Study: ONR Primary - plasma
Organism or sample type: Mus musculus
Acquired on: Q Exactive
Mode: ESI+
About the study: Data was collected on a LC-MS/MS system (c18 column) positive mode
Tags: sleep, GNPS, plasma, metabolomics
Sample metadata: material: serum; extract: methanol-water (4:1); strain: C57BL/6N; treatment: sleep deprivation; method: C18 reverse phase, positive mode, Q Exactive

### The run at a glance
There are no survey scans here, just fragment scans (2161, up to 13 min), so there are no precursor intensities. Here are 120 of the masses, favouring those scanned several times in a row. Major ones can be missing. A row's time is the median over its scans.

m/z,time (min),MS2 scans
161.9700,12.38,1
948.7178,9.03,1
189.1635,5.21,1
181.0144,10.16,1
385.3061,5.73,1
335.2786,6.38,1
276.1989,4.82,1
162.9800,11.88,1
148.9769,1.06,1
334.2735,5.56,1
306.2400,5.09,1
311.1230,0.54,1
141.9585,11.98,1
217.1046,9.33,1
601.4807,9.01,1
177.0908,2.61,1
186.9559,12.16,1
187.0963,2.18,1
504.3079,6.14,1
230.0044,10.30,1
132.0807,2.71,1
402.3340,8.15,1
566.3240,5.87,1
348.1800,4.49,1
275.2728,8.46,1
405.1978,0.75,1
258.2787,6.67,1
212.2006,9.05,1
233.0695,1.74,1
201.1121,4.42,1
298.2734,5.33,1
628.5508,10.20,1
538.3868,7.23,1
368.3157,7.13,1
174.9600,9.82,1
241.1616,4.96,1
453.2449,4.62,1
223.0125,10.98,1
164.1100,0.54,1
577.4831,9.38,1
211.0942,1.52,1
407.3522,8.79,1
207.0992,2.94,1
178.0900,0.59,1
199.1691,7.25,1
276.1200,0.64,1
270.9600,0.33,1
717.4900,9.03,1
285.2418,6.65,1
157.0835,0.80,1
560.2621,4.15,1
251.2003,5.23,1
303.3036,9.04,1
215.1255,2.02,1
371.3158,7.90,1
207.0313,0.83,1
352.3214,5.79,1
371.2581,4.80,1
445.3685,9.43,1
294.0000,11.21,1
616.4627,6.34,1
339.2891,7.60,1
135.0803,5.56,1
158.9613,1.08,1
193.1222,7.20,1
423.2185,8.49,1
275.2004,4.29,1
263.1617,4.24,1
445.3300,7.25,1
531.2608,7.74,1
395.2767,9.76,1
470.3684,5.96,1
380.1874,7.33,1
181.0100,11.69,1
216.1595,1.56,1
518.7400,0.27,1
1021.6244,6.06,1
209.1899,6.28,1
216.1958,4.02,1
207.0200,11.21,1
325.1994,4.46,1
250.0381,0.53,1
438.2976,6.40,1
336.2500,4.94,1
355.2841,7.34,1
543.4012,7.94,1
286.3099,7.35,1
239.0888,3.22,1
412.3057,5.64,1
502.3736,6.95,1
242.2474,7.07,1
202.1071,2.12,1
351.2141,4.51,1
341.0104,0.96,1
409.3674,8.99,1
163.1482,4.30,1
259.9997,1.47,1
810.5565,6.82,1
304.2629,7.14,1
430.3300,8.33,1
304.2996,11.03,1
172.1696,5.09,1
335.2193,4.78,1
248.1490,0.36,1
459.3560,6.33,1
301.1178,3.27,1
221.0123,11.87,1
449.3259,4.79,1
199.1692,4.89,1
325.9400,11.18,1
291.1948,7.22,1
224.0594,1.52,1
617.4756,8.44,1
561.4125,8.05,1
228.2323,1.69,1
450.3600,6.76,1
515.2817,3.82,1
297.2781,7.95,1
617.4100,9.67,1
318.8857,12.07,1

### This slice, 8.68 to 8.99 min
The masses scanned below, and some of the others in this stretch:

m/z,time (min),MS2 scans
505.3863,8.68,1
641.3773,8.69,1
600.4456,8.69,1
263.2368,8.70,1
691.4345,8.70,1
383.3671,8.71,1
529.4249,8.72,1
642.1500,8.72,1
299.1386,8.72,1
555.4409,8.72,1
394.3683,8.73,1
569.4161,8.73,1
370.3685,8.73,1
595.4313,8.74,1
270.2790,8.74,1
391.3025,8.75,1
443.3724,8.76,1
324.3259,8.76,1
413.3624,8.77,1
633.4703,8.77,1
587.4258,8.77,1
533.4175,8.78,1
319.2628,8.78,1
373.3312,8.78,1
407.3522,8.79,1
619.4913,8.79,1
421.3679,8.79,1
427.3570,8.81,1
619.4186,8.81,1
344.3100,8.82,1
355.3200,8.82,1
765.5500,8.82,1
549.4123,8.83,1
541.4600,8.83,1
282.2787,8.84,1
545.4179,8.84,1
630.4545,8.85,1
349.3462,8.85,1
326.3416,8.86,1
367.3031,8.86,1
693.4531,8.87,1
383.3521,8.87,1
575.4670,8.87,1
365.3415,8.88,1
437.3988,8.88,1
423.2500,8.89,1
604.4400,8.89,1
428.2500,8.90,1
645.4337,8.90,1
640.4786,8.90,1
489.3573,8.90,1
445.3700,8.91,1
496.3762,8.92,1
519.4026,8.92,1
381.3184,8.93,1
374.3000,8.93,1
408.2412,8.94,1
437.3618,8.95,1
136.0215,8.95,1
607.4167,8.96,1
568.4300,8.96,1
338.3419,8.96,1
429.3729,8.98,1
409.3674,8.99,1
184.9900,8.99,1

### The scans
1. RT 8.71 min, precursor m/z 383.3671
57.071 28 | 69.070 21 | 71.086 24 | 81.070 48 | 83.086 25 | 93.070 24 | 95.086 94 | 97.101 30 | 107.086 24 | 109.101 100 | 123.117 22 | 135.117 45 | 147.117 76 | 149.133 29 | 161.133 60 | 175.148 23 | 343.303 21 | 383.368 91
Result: The ion is C28H47+. Confidence 1.00. Likely class: Steroids and steroid derivatives.
Assigned peaks: 57.071 = C4H9+ | 69.070 = C5H9+ | 71.086 = C5H11+ | 81.070 = C6H9+ | 83.086 = C6H11+ | 93.070 = C7H9+ | 95.086 = C7H11+ | 97.101 = C7H13+ | 107.086 = C8H11+ | 109.101 = C8H13+ | 123.117 = C9H15+ | 135.117 = C10H15+ | 147.117 = C11H15+ | 149.133 = C11H17+ | 161.133 = C12H17+ | 175.148 = C13H19+ | 383.368 = C28H47+ (precursor)
Ranked candidates: Campesterol, CC(C)C(C)CCC(C)C1CCC2C3CC=C4CC(O)CCC4(C)C3CCC12C as [M+H-H2O]+, p=26% | 6alpha-hydroxycampestanol, CC(C)C(C)CCC(C)C1CCC2C3CC(O)C4CC(O)CCC4(C)C3CCC12C as [M+H-2H2O]+, p=4% | none of these, p=70%

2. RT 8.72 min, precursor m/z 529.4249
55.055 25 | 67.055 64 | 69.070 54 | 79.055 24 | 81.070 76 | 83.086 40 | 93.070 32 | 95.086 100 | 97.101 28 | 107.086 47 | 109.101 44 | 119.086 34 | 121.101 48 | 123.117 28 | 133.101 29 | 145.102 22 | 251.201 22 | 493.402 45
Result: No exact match. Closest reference: Panaxatriol, CC1(C)CCCC(C)(C2CCC3(C)C2C(O)CC2C4(C)CCC(O)C(C)(C)C4C(O)CC23C)O1 ([M+H-H2O]+ 459.3833), shifted by +70.0419 (+C4H6O). That gives C34H57O4+. The link is tentative.
Assigned peaks: 67.055 = C5H7+ | 69.070 = C5H9+ | 79.055 = C6H7+ | 81.070 = C6H9+ | 83.086 = C6H11+ | 93.070 = C7H9+ | 95.086 = C7H11+ | 107.086 = C8H11+ | 109.101 = C8H13+ | 119.086 = C9H11+ | 121.101 = C9H13+ | 123.117 = C9H15+ | 133.101 = C10H13+ | 145.102 = C11H13+ | 493.402 = C34H53O2+

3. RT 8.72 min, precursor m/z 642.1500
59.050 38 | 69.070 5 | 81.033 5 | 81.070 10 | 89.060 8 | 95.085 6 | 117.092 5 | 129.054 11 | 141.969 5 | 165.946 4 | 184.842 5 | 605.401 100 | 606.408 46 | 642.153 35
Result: By mass alone: 129.054 C6H9O3+, 95.085 C7H11+, 89.060 C4H9O2+, 81.070 C6H9+, 59.050 C3H7O+. No confident formula. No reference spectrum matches.

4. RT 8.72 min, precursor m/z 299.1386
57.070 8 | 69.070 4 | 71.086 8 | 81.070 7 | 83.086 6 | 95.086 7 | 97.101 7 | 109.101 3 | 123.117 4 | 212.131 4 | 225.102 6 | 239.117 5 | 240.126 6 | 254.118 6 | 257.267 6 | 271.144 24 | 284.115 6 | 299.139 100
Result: Ion formula probably C17H19N2O3+. This spectrum alone may not be enough to confirm it. Confidence 0.81.
Assigned peaks: 57.070 = C4H9+ | 69.070 = C5H9+ | 71.086 = C5H11+ | 81.070 = C6H9+ | 83.086 = C6H11+ | 95.086 = C7H11+ | 97.101 = C7H13+ | 109.101 = C8H13+ | 123.117 = C9H15+ | 212.131 = C14H16N2+• | 225.102 = C14H13N2O+ | 239.117 = C15H15N2O+ | 240.126 = C15H16N2O+• | 254.118 = C16H16NO2+ | 271.144 = C16H19N2O2+ | 284.115 = C16H16N2O3+• | 299.139 = C17H19N2O3+ (precursor)

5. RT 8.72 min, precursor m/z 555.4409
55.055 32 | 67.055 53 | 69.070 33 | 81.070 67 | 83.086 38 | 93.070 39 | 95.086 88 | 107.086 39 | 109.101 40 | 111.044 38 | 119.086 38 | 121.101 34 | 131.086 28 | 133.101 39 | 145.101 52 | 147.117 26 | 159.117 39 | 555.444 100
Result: The ion is C36H59O4+. Confidence 0.97.
Assigned peaks: 55.055 = C4H7+ | 67.055 = C5H7+ | 69.070 = C5H9+ | 81.070 = C6H9+ | 83.086 = C6H11+ | 93.070 = C7H9+ | 95.086 = C7H11+ | 107.086 = C8H11+ | 109.101 = C8H13+ | 111.044 = C6H7O2+ | 119.086 = C9H11+ | 121.101 = C9H13+ | 131.086 = C10H11+ | 133.101 = C10H13+ | 145.101 = C11H13+ | 147.117 = C11H15+ | 159.117 = C12H15+ | 555.444 = C36H59O4+ (precursor)

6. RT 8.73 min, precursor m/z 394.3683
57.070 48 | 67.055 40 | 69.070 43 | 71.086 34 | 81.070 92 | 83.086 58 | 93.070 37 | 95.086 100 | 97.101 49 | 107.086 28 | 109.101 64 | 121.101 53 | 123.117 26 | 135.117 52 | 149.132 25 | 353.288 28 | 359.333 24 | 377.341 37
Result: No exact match. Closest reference: FA 22:1 amide ([M+H]+ 338.3417), shifted by +56.0262 (+C3H4O). Formula C25H47NO2, [M+H]+. The link is tentative.
Assigned peaks: 57.070 = C4H9+ | 67.055 = C5H7+ | 69.070 = C5H9+ | 71.086 = C5H11+ | 81.070 = C6H9+ | 83.086 = C6H11+ | 93.070 = C7H9+ | 95.086 = C7H11+ | 97.101 = C7H13+ | 107.086 = C8H11+ | 109.101 = C8H13+ | 121.101 = C9H13+ | 123.117 = C9H15+ | 135.117 = C10H15+ | 149.132 = C11H17+ | 377.341 = C25H45O2+

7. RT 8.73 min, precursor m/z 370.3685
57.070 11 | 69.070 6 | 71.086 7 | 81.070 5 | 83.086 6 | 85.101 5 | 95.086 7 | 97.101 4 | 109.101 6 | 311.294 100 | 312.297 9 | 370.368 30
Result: Tentatively Choline stearate, CCCCCCCCCCCCCCCCCC(=O)OCC[N+](C)(C)C or a related isomer (C23H48NO2, [M]+). Confidence 0.52.
Assigned peaks: 57.070 = C4H9+ | 69.070 = C5H9+ | 71.086 = C5H11+ | 81.070 = C6H9+ | 83.086 = C6H11+ | 85.101 = C6H13+ | 95.086 = C7H11+ | 97.101 = C7H13+ | 109.101 = C8H13+ | 311.294 = C20H39O2+ | 370.368 = C23H48NO2+ (precursor)
Ranked candidates for C23H48NO2 [M]+: Choline stearate, CCCCCCCCCCCCCCCCCC(=O)OCC[N+](C)(C)C, p=45% | none of these, p=55%

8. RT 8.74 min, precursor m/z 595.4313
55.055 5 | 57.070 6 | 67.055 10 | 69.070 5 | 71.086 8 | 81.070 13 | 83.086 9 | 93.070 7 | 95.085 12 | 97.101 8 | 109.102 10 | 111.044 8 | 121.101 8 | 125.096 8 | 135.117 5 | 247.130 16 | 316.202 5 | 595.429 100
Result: By mass alone: 135.117 C10H15+, 125.096 C8H13O+, 121.101 C9H13+, 111.044 C6H7O2+, 109.102 C8H13+, 97.101 C7H13+, 95.085 C7H11+, 93.070 C7H9+, 83.086 C6H11+, 81.070 C6H9+, 71.086 C5H11+, 69.070 C5H9+, 67.055 C5H7+, 57.070 C4H9+, 55.055 C4H7+. No confident formula. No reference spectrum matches.

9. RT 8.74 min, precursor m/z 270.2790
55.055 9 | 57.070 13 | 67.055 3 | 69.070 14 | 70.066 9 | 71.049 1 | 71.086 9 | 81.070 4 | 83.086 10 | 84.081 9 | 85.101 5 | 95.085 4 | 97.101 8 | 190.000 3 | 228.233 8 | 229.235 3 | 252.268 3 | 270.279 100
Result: The ion is C17H36NO+. Confidence 1.00.
Assigned peaks: 55.055 = C4H7+ | 57.070 = C4H9+ | 67.055 = C5H7+ | 69.070 = C5H9+ | 70.066 = C4H8N+ | 71.049 = C4H7O+ | 71.086 = C5H11+ | 81.070 = C6H9+ | 83.086 = C6H11+ | 84.081 = C5H10N+ | 85.101 = C6H13+ | 95.085 = C7H11+ | 97.101 = C7H13+ | 228.233 = C14H30NO+ | 252.268 = C17H34N+ | 270.279 = C17H36NO+ (precursor)

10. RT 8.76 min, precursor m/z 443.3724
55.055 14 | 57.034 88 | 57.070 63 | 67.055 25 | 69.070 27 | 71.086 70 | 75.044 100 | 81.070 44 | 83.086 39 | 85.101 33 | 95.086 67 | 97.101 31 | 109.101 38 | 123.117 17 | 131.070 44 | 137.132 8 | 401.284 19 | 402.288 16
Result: Ion formula probably C26H51O5+.
Assigned peaks: 55.055 = C4H7+ | 57.034 = C3H5O+ | 57.070 = C4H9+ | 67.055 = C5H7+ | 69.070 = C5H9+ | 71.086 = C5H11+ | 75.044 = C3H7O2+ | 81.070 = C6H9+ | 83.086 = C6H11+ | 85.101 = C6H13+ | 95.086 = C7H11+ | 97.101 = C7H13+ | 109.101 = C8H13+ | 123.117 = C9H15+ | 131.070 = C6H11O3+ | 137.132 = C10H17+

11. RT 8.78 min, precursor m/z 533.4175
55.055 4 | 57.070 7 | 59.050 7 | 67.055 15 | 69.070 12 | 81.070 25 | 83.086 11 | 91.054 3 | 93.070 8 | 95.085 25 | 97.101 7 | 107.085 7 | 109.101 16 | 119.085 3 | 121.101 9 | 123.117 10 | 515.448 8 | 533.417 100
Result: By mass alone: 123.117 C9H15+, 121.101 C9H13+, 119.085 C9H11+, 109.101 C8H13+, 107.085 C8H11+, 97.101 C7H13+, 95.085 C7H11+, 93.070 C7H9+, 91.054 C7H7+, 83.086 C6H11+, 81.070 C6H9+, 69.070 C5H9+, 67.055 C5H7+, 59.050 C3H7O+, 57.070 C4H9+, 55.055 C4H7+. Formula candidates: C33H57O5+ 0.37. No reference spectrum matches.

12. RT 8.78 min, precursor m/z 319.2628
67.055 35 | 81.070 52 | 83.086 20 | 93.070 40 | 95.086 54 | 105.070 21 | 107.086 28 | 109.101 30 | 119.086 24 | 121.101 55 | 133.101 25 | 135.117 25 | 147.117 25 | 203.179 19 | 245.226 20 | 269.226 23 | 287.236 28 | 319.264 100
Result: Tentatively the lipid FA 20:3;O methyl ester (C21H36O3, [M+H-H2O]+). Confidence 0.74.
Assigned peaks: 67.055 = C5H7+ | 81.070 = C6H9+ | 83.086 = C6H11+ | 93.070 = C7H9+ | 95.086 = C7H11+ | 105.070 = C8H9+ | 107.086 = C8H11+ | 109.101 = C8H13+ | 119.086 = C9H11+ | 121.101 = C9H13+ | 133.101 = C10H13+ | 135.117 = C10H15+ | 147.117 = C11H15+ | 203.179 = C15H23+ | 245.226 = C18H29+ | 269.226 = C20H29+ | 287.236 = C20H31O+ | 319.264 = C21H35O2+ (precursor)

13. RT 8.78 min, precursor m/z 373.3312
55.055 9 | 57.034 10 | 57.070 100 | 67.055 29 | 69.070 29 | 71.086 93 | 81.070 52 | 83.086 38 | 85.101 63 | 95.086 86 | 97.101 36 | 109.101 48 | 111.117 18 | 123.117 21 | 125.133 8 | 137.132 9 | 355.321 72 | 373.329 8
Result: Probably MG 19:0, C22H44O4, as [M+H]+. Confidence 0.81.
Assigned peaks: 55.055 = C4H7+ | 57.034 = C3H5O+ | 57.070 = C4H9+ | 67.055 = C5H7+ | 69.070 = C5H9+ | 71.086 = C5H11+ | 81.070 = C6H9+ | 83.086 = C6H11+ | 85.101 = C6H13+ | 95.086 = C7H11+ | 97.101 = C7H13+ | 109.101 = C8H13+ | 111.117 = C8H15+ | 123.117 = C9H15+ | 125.133 = C9H17+ | 137.132 = C10H17+ | 355.321 = C22H43O3+ | 373.329 = C22H45O4+ (precursor)

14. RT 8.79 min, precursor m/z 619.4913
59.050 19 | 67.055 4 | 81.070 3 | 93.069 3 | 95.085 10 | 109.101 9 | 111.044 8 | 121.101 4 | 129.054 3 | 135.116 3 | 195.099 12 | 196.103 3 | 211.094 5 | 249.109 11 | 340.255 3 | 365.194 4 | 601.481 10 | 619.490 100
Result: Mass differences fit H2O to 601.481. By mass alone: 135.116 C10H15+, 121.101 C9H13+, 111.044 C6H7O2+, 109.101 C8H13+, 95.085 C7H11+, 93.069 C7H9+, 81.070 C6H9+, 67.055 C5H7+, 59.050 C3H7O+. Formula candidates: C36H68NaO6+ 0.13. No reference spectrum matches.

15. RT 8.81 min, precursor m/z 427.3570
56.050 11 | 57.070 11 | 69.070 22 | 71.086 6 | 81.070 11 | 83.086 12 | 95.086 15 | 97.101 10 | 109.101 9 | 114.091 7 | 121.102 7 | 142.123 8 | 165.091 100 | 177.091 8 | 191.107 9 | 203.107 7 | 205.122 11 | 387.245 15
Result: Tentatively CC(C)=CCCC(C)=CCCC(C)CCCC1(C)CCc2c(C)c(O)c(C)c(C)c2O1 or a related isomer (C29H46O2, [M+H]+). Confidence 0.51. Likely class: Prenol lipids.
Assigned peaks: 57.070 = C4H9+ | 69.070 = C5H9+ | 71.086 = C5H11+ | 81.070 = C6H9+ | 83.086 = C6H11+ | 95.086 = C7H11+ | 97.101 = C7H13+ | 109.101 = C8H13+ | 121.102 = C9H13+ | 165.091 = C10H13O2+ | 177.091 = C11H13O2+ | 191.107 = C12H15O2+ | 203.107 = C13H15O2+ | 205.122 = C13H17O2+
Ranked candidates for C29H46O2 [M+H]+: CC(C)=CCCC(C)=CCCC(C)CCCC1(C)CCc2c(C)c(O)c(C)c(C)c2O1, p=34% | none of these, p=66%

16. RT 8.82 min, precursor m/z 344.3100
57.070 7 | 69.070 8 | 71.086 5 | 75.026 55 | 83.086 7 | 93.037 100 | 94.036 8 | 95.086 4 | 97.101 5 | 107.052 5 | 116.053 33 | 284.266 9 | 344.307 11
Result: By mass alone: 97.101 C7H13+, 83.086 C6H11+, 69.070 C5H9+, 57.070 C4H9+. No confident formula. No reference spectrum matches.

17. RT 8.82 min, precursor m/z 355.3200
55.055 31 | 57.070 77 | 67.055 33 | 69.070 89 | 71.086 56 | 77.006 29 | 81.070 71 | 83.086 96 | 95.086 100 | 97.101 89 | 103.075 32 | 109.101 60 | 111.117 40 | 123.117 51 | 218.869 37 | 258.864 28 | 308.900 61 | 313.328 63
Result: Elutes with scan 13, and the two masses fit one molecule, C22H44O4, as [M+H]+ there and [M+H-H2O]+ here. So this ion is probably C22H43O3+.
Assigned peaks: 55.055 = C4H7+ | 57.070 = C4H9+ | 67.055 = C5H7+ | 69.070 = C5H9+ | 71.086 = C5H11+ | 81.070 = C6H9+ | 83.086 = C6H11+ | 95.086 = C7H11+ | 97.101 = C7H13+ | 103.075 = C5H11O2+ | 109.101 = C8H13+ | 111.117 = C8H15+ | 123.117 = C9H15+

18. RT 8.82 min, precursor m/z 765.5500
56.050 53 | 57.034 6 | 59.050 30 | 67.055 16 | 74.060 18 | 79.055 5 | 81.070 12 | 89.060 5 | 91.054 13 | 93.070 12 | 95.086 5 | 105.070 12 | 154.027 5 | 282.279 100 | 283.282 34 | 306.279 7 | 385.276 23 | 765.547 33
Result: By mass alone: 105.070 C8H9+, 95.086 C7H11+, 93.070 C7H9+, 91.054 C7H7+, 89.060 C4H9O2+, 81.070 C6H9+, 79.055 C6H7+, 74.060 C3H8NO+, 67.055 C5H7+, 59.050 C3H7O+, 57.034 C3H5O+, 56.050 C3H6N+. No confident formula. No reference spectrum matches.

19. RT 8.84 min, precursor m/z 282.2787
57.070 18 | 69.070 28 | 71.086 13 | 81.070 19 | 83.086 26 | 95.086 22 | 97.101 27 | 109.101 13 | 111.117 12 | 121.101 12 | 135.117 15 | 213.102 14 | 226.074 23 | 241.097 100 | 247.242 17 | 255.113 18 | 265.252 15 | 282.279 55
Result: The ion is C18H36NO+. Confidence 0.97.
Assigned peaks: 57.070 = C4H9+ | 69.070 = C5H9+ | 71.086 = C5H11+ | 81.070 = C6H9+ | 83.086 = C6H11+ | 95.086 = C7H11+ | 97.101 = C7H13+ | 109.101 = C8H13+ | 111.117 = C8H15+ | 121.101 = C9H13+ | 135.117 = C10H15+ | 247.242 = C18H31+ | 265.252 = C18H33O+ | 282.279 = C18H36NO+ (precursor)

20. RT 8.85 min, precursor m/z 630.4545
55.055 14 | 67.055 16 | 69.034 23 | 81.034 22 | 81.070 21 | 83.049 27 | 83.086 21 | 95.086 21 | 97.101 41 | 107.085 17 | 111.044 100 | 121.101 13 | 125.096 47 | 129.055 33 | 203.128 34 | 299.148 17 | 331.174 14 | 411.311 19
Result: By mass alone: 129.055 C6H9O3+, 125.096 C8H13O+, 121.101 C9H13+, 111.044 C6H7O2+, 107.085 C8H11+, 97.101 C7H13+, 95.086 C7H11+, 83.086 C6H11+, 83.049 C5H7O+, 81.070 C6H9+, 81.034 C5H5O+, 69.034 C4H5O+, 67.055 C5H7+, 55.055 C4H7+. No confident formula. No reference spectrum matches.

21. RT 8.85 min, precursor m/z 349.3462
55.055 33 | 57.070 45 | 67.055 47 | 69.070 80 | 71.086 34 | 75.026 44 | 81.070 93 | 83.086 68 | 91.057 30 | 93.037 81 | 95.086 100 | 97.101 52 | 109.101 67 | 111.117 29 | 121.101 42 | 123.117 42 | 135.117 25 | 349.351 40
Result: Likely formula C24H46O2 ([M+H-H2O]+, ion C24H45O+). Confidence 0.83. Likely class: Fatty Acyls.
Assigned peaks: 55.055 = C4H7+ | 57.070 = C4H9+ | 67.055 = C5H7+ | 69.070 = C5H9+ | 71.086 = C5H11+ | 81.070 = C6H9+ | 83.086 = C6H11+ | 95.086 = C7H11+ | 97.101 = C7H13+ | 109.101 = C8H13+ | 111.117 = C8H15+ | 121.101 = C9H13+ | 123.117 = C9H15+ | 135.117 = C10H15+

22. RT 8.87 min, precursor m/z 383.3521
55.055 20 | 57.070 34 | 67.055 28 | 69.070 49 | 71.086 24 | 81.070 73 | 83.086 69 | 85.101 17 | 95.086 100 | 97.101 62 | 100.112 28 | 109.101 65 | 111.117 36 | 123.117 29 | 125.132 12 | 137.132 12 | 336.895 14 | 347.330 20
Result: Likely formula C24H46O3 ([M+H]+, ion C24H47O3+). Confidence 0.81.
Assigned peaks: 55.055 = C4H7+ | 57.070 = C4H9+ | 67.055 = C5H7+ | 69.070 = C5H9+ | 71.086 = C5H11+ | 81.070 = C6H9+ | 83.086 = C6H11+ | 85.101 = C6H13+ | 95.086 = C7H11+ | 97.101 = C7H13+ | 109.101 = C8H13+ | 111.117 = C8H15+ | 123.117 = C9H15+ | 125.132 = C9H17+ | 137.132 = C10H17+ | 347.330 = C24H43O+

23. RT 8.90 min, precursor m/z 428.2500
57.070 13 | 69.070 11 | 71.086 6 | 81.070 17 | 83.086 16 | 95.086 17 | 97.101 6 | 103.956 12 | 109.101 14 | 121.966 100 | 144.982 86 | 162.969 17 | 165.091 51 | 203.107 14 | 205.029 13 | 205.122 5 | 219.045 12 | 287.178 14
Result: By mass alone: 165.091 C10H13O2+, 109.101 C8H13+, 97.101 C7H13+, 95.086 C7H11+, 83.086 C6H11+, 81.070 C6H9+, 71.086 C5H11+, 69.070 C5H9+, 57.070 C4H9+. No confident formula. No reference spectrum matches.

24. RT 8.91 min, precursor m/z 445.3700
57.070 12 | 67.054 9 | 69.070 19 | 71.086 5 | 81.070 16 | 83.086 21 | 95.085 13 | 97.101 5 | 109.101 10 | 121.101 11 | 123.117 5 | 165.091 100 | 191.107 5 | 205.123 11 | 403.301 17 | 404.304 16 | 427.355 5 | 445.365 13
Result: By mass alone: 123.117 C9H15+, 121.101 C9H13+, 109.101 C8H13+, 97.101 C7H13+, 95.085 C7H11+, 83.086 C6H11+, 81.070 C6H9+, 69.070 C5H9+, 67.054 C5H7+, 57.070 C4H9+. Formula candidates: C26H53O3S+ 0.13. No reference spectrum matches.

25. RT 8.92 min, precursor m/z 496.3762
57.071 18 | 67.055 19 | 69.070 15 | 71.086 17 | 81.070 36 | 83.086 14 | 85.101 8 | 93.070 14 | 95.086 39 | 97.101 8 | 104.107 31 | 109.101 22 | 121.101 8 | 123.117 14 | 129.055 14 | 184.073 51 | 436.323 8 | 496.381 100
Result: Formula candidates: C25H55NO6P+ 0.61. The first would be C25H54NO6P as [M+H]+. Under C25H55NO6P+: fragment formulas: 184.073 C5H15NO4P+, 129.055 C6H9O3+, 123.117 C9H15+, 121.101 C9H13+, 109.101 C8H13+, 104.107 C5H14NO+, 97.101 C7H13+, 95.086 C7H11+, 93.070 C7H9+, 85.101 C6H13+, 83.086 C6H11+, 81.070 C6H9+, 71.086 C5H11+, 69.070 C5H9+, 67.055 C5H7+, 57.071 C4H9+. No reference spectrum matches.

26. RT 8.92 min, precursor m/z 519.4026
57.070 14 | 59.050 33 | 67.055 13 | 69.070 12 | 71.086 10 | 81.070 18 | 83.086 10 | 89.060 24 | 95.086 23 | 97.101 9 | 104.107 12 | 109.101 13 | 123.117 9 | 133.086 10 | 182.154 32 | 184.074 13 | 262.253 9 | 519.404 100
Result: By mass alone: 133.086 C6H13O3+, 123.117 C9H15+, 109.101 C8H13+, 104.107 C5H14NO+, 97.101 C7H13+, 95.086 C7H11+, 89.060 C4H9O2+, 83.086 C6H11+, 81.070 C6H9+, 71.086 C5H11+, 69.070 C5H9+, 67.055 C5H7+, 59.050 C3H7O+, 57.070 C4H9+. No confident formula. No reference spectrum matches.

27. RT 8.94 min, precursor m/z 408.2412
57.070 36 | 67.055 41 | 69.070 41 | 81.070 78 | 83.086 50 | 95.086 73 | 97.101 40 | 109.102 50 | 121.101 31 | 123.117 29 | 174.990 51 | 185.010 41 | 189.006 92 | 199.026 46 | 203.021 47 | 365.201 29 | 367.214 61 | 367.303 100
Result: By mass alone: 123.117 C9H15+, 121.101 C9H13+, 109.102 C8H13+, 97.101 C7H13+, 95.086 C7H11+, 83.086 C6H11+, 81.070 C6H9+, 69.070 C5H9+, 67.055 C5H7+, 57.070 C4H9+. No confident formula. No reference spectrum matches.

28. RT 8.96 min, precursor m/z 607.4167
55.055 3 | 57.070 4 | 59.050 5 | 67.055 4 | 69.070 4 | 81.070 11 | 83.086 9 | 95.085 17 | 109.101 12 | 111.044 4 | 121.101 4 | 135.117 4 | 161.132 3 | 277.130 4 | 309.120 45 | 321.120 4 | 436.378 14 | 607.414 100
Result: By mass alone: 161.132 C12H17+, 135.117 C10H15+, 121.101 C9H13+, 111.044 C6H7O2+, 109.101 C8H13+, 95.085 C7H11+, 83.086 C6H11+, 81.070 C6H9+, 69.070 C5H9+, 67.055 C5H7+, 59.050 C3H7O+, 57.070 C4H9+, 55.055 C4H7+. No confident formula. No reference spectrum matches.

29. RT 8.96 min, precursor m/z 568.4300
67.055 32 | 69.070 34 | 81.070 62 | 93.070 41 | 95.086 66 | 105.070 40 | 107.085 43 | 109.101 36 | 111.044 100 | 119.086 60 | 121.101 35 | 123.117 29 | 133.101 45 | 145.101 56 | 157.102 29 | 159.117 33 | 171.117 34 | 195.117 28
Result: By mass alone: 171.117 C13H15+, 159.117 C12H15+, 157.102 C12H13+, 145.101 C11H13+, 133.101 C10H13+, 123.117 C9H15+, 121.101 C9H13+, 119.086 C9H11+, 111.044 C6H7O2+, 109.101 C8H13+, 107.085 C8H11+, 105.070 C8H9+, 95.086 C7H11+, 93.070 C7H9+, 81.070 C6H9+, 69.070 C5H9+, 67.055 C5H7+. No confident formula. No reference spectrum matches.

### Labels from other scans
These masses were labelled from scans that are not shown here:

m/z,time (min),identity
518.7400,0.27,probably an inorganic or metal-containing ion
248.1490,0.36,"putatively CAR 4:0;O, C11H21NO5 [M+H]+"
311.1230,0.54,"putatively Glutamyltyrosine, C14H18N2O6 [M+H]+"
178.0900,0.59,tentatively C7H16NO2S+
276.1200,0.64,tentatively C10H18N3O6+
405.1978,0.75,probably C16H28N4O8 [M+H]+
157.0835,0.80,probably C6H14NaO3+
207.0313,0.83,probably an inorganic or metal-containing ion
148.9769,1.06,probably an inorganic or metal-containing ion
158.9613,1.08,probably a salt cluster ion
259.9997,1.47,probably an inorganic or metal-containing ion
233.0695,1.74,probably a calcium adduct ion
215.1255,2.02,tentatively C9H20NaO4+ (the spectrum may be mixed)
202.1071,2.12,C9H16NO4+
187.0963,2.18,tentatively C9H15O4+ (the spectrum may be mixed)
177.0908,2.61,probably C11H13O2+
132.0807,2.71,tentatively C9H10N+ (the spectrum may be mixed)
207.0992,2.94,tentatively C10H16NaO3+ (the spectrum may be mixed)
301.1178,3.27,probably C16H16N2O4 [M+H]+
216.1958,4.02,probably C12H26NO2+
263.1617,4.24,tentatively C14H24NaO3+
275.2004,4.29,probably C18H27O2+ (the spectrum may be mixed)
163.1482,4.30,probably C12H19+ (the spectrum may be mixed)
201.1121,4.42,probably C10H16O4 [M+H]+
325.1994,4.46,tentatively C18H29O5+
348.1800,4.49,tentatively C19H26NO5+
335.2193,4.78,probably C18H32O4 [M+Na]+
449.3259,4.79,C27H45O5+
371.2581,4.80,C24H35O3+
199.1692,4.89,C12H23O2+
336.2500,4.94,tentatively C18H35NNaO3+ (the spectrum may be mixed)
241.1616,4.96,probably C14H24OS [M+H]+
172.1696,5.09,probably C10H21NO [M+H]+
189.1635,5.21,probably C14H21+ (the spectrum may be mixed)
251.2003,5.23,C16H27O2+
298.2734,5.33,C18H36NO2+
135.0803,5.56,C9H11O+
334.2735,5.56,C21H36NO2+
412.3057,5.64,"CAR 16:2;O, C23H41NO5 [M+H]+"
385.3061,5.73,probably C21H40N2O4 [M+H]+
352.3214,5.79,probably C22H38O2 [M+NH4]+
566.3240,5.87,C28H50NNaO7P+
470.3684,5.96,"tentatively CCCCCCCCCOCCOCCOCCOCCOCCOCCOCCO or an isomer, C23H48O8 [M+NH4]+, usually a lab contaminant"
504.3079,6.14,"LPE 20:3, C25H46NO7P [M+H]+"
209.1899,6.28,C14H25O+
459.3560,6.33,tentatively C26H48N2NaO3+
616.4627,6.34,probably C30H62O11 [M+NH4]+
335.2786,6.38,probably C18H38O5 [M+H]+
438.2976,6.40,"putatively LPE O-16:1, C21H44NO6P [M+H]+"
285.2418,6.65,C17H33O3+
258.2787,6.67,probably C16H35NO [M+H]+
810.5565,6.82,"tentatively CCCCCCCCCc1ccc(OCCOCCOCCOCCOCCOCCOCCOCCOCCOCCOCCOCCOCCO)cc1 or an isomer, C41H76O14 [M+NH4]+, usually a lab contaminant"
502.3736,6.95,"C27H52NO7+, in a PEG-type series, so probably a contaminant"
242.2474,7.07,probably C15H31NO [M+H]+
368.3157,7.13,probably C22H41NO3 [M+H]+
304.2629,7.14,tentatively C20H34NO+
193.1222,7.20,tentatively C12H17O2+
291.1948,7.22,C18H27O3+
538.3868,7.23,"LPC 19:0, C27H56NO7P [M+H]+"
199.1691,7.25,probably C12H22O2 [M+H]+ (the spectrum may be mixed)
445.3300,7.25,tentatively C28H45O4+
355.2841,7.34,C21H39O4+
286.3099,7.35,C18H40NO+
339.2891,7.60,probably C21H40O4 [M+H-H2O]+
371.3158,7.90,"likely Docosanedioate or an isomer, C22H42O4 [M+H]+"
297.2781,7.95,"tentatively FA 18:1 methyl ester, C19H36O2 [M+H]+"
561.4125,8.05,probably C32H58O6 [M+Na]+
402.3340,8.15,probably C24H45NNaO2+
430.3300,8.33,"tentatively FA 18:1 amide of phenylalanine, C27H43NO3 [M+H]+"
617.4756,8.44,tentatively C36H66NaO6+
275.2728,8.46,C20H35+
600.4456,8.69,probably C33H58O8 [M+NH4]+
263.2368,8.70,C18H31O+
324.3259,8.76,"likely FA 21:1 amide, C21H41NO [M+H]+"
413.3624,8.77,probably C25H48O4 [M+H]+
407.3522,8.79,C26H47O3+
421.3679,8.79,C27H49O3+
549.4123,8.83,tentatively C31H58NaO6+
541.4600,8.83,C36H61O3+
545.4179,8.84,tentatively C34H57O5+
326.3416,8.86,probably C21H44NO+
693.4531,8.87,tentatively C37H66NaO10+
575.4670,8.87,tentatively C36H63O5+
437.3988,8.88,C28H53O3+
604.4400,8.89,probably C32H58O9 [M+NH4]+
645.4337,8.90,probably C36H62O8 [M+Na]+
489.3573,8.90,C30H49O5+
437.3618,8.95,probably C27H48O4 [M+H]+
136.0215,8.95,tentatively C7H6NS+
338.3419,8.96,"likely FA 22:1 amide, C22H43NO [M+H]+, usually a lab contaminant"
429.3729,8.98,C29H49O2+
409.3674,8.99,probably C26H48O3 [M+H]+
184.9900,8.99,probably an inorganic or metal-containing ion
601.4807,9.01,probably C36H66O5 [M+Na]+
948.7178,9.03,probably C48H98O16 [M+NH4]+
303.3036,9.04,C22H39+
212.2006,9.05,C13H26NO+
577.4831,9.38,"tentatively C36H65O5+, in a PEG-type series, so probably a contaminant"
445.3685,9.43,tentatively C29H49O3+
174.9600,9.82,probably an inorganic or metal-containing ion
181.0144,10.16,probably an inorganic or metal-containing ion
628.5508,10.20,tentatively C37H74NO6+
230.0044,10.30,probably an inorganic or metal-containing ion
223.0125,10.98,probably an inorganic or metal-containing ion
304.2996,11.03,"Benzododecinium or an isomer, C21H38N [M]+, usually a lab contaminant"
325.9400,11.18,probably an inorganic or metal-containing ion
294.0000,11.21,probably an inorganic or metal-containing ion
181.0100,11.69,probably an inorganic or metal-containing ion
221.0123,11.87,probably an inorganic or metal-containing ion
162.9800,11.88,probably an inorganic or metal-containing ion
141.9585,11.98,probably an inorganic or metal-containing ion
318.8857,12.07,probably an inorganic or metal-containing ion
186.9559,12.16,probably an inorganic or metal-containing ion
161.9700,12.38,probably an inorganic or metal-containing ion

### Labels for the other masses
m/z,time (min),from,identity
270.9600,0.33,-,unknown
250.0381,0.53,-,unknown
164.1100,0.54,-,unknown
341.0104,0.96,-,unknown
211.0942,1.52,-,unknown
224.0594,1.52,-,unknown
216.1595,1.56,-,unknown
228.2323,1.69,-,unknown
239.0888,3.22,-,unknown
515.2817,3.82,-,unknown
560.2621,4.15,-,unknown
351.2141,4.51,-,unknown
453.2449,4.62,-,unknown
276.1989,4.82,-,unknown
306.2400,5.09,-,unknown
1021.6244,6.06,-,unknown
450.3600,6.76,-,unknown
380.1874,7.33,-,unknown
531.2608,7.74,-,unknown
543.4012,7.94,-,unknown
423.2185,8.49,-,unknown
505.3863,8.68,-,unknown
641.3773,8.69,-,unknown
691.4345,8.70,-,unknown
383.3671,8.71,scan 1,C28H47+
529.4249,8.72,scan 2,C34H57O4+
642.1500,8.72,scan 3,unknown
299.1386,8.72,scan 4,tentatively C17H19N2O3+
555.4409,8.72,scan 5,C36H59O4+
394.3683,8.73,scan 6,probably C25H47NO2 [M+H]+
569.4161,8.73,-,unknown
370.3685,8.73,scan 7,"tentatively Choline stearate or an isomer, C23H48NO2 [M]+"
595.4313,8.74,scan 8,unknown
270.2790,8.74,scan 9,C17H36NO+
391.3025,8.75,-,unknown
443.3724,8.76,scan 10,tentatively C26H51O5+
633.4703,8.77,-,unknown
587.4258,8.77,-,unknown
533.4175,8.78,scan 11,unknown
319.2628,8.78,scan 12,"tentatively FA 20:3;O methyl ester, C21H36O3 [M+H-H2O]+"
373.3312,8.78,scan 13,"likely MG 19:0, C22H44O4 [M+H]+"
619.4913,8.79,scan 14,unknown
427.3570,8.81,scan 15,"tentatively CC(C)=CCCC(C)=CCCC(C)CCCC1(C)CCc2c(C)c(O)c(C)c(C)c2O1 or an isomer, C29H46O2 [M+H]+"
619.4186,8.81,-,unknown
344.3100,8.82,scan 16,unknown
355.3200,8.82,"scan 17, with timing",probably [M+H-H2O]+ of the molecule that gives 373.3312 (likely MG 19:0)
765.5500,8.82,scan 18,unknown
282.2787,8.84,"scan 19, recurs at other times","C18H36NO+ (perhaps background, or a peak's tail)"
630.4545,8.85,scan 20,unknown
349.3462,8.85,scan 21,probably C24H46O2 [M+H-H2O]+
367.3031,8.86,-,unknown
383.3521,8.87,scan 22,probably C24H46O3 [M+H]+
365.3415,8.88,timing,probably [M+H-H2O]+ of the molecule that gives 383.3521 (C24H46O3)
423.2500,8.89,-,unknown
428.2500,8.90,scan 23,unknown
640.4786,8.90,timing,probably [M+NH4]+ of the molecule that gives 645.4337 (C36H62O8)
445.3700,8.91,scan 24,unknown
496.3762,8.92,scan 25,unknown
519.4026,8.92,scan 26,unknown
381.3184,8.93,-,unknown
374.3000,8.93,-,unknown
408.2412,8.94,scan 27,unknown
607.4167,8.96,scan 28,unknown
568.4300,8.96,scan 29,unknown
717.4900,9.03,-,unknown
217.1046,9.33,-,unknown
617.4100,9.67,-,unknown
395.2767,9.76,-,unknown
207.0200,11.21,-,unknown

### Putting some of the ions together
- At 8.78 min, 2 masses probably come from one molecule, likely MG 19:0 (C22H44O4): 373.3312 [M+H]+ and 355.3200 [M+H-H2O]+.
- At 8.87 min, 2 masses probably come from one molecule, C24H46O3: 383.3521 [M+H]+ and 365.3415 [M+H-H2O]+.
- At 8.90 min, 2 masses probably come from one molecule, C36H62O8: 645.4337 [M+Na]+ and 640.4786 [M+NH4]+.